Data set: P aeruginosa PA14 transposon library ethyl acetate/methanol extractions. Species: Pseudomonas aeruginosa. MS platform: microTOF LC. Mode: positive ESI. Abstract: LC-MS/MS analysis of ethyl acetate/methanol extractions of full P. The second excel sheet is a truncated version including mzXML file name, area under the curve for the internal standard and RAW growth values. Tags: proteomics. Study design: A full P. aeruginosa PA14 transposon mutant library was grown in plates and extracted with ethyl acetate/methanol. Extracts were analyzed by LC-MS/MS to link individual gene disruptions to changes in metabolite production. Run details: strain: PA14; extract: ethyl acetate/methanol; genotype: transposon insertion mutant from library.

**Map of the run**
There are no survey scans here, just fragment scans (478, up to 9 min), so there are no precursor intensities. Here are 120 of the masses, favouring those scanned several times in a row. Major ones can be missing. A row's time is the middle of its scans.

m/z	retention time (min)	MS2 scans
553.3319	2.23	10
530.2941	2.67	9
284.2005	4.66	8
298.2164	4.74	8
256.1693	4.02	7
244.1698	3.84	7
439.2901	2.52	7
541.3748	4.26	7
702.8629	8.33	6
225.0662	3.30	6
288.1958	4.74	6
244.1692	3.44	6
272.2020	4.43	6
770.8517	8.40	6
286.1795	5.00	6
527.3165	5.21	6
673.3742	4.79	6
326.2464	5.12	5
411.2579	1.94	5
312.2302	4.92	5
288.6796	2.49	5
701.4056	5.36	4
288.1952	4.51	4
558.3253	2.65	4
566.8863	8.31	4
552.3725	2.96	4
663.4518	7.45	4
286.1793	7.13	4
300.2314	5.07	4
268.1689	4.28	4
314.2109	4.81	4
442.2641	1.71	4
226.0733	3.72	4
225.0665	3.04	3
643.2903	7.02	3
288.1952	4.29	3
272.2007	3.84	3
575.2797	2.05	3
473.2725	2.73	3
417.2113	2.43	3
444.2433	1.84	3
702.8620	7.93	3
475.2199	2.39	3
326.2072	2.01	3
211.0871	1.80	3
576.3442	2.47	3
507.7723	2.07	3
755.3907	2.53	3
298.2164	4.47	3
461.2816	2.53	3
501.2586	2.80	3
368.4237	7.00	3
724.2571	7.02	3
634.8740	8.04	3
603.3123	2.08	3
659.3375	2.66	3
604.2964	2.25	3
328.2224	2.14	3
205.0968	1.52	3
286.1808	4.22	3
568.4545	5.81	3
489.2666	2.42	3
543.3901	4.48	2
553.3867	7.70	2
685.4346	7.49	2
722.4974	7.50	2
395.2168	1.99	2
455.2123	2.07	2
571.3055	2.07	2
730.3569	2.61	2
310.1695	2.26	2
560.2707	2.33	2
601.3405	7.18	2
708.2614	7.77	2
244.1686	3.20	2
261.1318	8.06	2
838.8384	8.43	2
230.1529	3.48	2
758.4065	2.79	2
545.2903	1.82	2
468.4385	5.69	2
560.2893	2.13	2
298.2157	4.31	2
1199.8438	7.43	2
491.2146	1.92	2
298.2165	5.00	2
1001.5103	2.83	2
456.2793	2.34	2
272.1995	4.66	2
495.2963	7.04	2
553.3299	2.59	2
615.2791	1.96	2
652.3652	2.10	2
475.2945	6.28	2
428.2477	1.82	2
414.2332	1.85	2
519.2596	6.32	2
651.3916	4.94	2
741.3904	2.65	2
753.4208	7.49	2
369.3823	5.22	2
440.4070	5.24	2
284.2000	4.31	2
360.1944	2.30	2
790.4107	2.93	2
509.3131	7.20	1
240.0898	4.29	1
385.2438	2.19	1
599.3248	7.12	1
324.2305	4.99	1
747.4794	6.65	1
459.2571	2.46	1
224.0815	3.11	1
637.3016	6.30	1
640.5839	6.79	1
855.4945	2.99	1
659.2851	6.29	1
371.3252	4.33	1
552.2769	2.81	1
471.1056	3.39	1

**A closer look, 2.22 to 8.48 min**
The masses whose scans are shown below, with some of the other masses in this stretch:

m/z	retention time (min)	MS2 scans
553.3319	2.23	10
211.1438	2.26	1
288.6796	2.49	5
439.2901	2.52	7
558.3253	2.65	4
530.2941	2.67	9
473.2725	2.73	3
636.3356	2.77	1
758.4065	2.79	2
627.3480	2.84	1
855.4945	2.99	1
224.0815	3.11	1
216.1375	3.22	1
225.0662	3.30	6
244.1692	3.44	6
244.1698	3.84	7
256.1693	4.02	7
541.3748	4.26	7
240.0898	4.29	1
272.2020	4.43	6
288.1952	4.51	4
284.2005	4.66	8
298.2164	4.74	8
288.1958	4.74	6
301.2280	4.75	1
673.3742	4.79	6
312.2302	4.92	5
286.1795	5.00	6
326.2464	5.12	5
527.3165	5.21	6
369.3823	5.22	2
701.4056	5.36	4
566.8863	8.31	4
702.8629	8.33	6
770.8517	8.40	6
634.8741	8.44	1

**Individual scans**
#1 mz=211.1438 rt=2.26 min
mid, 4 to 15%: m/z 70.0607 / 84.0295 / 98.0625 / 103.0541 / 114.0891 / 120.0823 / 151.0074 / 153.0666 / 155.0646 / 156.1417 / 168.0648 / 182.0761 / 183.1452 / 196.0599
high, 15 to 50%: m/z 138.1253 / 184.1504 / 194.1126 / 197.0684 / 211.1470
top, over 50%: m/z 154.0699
Tentative composition C11H19N2O2+. Much of the strong signal is not assigned to this ion.

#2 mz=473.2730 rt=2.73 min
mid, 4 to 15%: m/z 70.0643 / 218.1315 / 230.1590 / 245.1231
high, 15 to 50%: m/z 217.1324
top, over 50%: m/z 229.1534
Likely formula C25H36N4O5 ([M+H]+, ion C25H37N4O5+). This scan alone may not settle the call. Estimated probability 0.77.
Structure candidates for C25H36N4O5 [M+H]+, most likely first:
CCC(C)C(NC(=O)C1CCCN1C(=O)C(Cc1ccccc1)NC(=O)C1CCCN1)C(=O)O (in silico) 0.14
other 0.86
Peak assignments:
70.0643 = C4H8N+
217.1324 = C13H17N2O+
229.1534 = C11H21N2O3+
245.1231 = C9H17N4O4+

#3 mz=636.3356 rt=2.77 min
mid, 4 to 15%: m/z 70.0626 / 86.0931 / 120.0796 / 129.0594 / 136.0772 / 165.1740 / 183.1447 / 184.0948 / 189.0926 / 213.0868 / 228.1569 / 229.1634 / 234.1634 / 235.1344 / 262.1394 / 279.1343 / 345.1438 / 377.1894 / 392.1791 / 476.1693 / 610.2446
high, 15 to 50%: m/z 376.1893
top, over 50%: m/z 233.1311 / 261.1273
Tentative composition C34H46N5O7+. This scan alone may not settle the call. Estimated probability 0.66.
Peak assignments:
120.0796 = C8H10N+
136.0772 = C8H10NO+
189.0926 = C12H13O2+
213.0868 = C9H13N2O4+
228.1569 = C12H22NO3+
229.1634 = C10H21N4O2+
261.1273 = C19H17O+
262.1394 = C10H20N3O5+
279.1343 = C14H19N2O4+
392.1791 = C19H26N3O6+
476.1693 = C27H26NO7+

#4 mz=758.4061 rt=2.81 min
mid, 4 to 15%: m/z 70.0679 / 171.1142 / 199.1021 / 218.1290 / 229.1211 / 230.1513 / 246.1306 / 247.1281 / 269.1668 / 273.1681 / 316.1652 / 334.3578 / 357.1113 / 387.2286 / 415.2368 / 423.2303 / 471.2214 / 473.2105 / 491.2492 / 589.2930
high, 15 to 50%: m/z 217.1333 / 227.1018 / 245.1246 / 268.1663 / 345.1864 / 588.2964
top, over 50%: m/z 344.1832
Likely formula C37H55N7O10 ([M+H]+, ion C37H56N7O10+). Estimated probability 0.83.
Structure candidates for C37H55N7O10 [M+H]+, most likely first:
CC(NC(=O)C(N)C(C)C)C(=O)N1CCCC1C(=O)NC(Cc1ccccc1)C(=O)N1CCCC1C(=O)NC(CCC(=O)O)C(=O)NC(C(=O)O)C(C)C (in silico) 0.22
other 0.78
Peak assignments:
171.1142 = C8H15N2O2+
217.1333 = C13H17N2O+
218.1290 = C12H16N3O+
245.1246 = C9H17N4O4+
268.1663 = C13H22N3O3+

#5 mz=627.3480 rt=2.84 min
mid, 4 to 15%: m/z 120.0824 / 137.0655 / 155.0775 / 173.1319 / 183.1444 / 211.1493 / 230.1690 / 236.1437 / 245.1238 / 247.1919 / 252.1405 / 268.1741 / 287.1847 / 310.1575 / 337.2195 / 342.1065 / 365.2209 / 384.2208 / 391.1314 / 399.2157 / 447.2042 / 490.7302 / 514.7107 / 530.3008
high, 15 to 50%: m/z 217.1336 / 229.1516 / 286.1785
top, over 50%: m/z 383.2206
Likely formula C32H46N6O7 ([M+H]+, ion C32H47N6O7+). This scan alone may not settle the call. Estimated probability 0.70.
Structure candidates for C32H46N6O7 [M+H]+, most likely first:
Isoleucine, L-prolyl-phenylalanyl-prolylglycyl-prolyl-, CCC(C)C(NC(=O)C1CCCN1C(=O)CNC(=O)C1CCCN1C(=O)C(Cc1ccccc1)NC(=O)C1CCCN1)C(=O)O 0.30
other 0.70
Peak assignments:
120.0824 = C8H10N+
173.1319 = C13H17+
217.1336 = C13H17N2O+
236.1437 = C17H18N+
245.1238 = C9H17N4O4+
252.1405 = C17H18NO+
391.1314 = C16H19N6O6+
530.3008 = C27H40N5O6+ (loss of C5H7NO)

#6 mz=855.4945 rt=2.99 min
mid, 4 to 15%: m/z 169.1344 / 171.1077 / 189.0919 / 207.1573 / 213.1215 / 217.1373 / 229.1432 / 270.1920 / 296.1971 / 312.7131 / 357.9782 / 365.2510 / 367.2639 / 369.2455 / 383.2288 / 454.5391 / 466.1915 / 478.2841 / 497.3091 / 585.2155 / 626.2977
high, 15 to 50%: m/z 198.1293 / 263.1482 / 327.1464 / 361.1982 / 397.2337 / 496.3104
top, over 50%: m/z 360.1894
Tentative composition C43H67N8O10+. This scan alone may not settle the call. Estimated probability 0.70.
Structure candidates for C43H66N8O10 [M+H]+, most likely first:
CC(C)C(NC(=O)C(NC(=O)C1CCCN1C(=O)C(N)C(C)O)C(C)C)C(=O)NC(C(=O)N1CCCC1C(=O)N1CCCC1C(=O)NC(Cc1ccccc1)C(=O)O)C(C)C 0.10
other 0.90
Peak assignments:
169.1344 = C9H17N2O+
189.0919 = C12H13O2+
270.1920 = C12H24N5O2+
296.1971 = C15H26N3O3+
585.2155 = C28H33N4O10+

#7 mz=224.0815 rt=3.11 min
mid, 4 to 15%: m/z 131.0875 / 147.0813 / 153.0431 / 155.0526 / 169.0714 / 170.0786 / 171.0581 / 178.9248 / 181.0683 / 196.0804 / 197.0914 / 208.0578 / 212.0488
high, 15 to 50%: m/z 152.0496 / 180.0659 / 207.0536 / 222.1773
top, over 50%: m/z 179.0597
[M+H]+ of C13H9N3O; best candidate, uncertain: phenazine-1-carboxamide, NC(=O)c1cccc2nc3ccccc3nc12. This scan alone may not settle the call. Estimated probability 0.58.
Structure candidates for C13H9N3O [M+H]+, most likely first:
phenazine-1-carboxamide, NC(=O)c1cccc2nc3ccccc3nc12 0.58
other 0.42
Peak assignments:
152.0496 = C11H6N+ (loss of C2H4N2O)
179.0597 = C12H7N2+ (loss of CH3NO)
207.0536 = C13H7N2O+ (loss of NH3)

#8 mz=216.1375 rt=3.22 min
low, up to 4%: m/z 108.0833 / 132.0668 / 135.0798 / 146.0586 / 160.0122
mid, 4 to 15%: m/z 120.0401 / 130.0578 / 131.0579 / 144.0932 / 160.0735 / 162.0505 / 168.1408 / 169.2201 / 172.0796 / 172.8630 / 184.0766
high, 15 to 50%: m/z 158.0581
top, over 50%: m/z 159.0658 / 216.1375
Tentative composition C14H18NO+. This scan alone may not settle the call. Much of the strong signal is not assigned to this ion.

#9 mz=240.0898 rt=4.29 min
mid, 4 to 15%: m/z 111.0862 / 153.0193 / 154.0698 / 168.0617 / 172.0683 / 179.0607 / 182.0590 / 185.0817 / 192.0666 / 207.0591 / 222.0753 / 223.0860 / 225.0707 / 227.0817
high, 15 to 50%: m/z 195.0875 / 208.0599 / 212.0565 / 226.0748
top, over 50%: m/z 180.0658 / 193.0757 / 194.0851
Likely calcium adduct ion: CaC10H18NO3+. Estimated probability 0.77.

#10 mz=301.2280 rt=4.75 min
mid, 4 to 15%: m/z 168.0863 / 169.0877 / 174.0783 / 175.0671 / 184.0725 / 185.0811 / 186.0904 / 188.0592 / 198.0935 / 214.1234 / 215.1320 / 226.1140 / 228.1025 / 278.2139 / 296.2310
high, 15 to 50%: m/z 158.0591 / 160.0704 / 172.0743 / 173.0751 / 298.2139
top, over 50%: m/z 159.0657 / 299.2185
Tentative composition C19H29N2O+. Another ion of the same compound would help confirm this.

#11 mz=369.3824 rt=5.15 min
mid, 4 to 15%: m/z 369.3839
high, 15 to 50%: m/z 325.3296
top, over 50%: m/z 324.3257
[M+H]+ of C23H48N2O; probably Stearamidopropyl dimethylamine, CCCCCCCCCCCCCCCCCC(=O)NCCCN(C)C or a near isomer. Estimated probability 0.80.
Peak assignments:
324.3257 = C21H42NO+ (loss of C2H7N)
369.3839 = precursor

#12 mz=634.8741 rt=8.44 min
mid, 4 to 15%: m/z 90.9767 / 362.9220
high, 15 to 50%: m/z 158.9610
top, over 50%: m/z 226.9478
Reads as salt cluster ion. Estimated probability 0.80.

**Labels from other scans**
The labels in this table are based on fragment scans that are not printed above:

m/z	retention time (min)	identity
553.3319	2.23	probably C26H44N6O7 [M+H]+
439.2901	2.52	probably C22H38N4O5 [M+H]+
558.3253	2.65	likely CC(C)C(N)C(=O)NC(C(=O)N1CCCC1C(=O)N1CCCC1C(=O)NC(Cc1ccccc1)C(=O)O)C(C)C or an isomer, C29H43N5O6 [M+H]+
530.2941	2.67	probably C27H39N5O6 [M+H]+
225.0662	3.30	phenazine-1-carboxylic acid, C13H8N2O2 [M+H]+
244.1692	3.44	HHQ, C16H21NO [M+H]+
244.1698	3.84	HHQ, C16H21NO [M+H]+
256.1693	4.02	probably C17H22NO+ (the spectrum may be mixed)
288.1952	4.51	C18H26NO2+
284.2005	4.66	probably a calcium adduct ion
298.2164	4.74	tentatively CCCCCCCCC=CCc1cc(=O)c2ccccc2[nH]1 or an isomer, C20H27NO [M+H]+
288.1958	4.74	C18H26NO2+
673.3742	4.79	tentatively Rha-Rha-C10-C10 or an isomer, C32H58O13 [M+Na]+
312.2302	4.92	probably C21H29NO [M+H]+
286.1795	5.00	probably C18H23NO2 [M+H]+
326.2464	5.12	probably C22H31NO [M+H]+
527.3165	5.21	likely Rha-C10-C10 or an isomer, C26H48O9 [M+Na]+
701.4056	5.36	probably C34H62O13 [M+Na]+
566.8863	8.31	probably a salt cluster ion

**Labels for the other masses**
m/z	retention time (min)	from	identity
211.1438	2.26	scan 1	tentatively C11H19N2O2+ (the spectrum may be mixed)
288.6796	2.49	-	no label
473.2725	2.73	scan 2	probably C25H36N4O5 [M+H]+
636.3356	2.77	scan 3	tentatively C34H46N5O7+
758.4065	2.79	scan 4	probably C37H55N7O10 [M+H]+
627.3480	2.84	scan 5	probably C32H46N6O7 [M+H]+
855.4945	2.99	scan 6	tentatively C43H67N8O10+
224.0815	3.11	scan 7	tentatively phenazine-1-carboxamide, C13H9N3O [M+H]+
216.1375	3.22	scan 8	tentatively C14H18NO+ (the spectrum may be mixed)
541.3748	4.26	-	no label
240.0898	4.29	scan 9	probably a calcium adduct ion
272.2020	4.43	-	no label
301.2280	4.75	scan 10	tentatively C19H29N2O+
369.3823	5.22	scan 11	likely Stearamidopropyl dimethylamine or an isomer, C23H48N2O [M+H]+, usually a lab contaminant
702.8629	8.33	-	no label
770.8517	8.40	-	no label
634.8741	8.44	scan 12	probably a salt cluster ion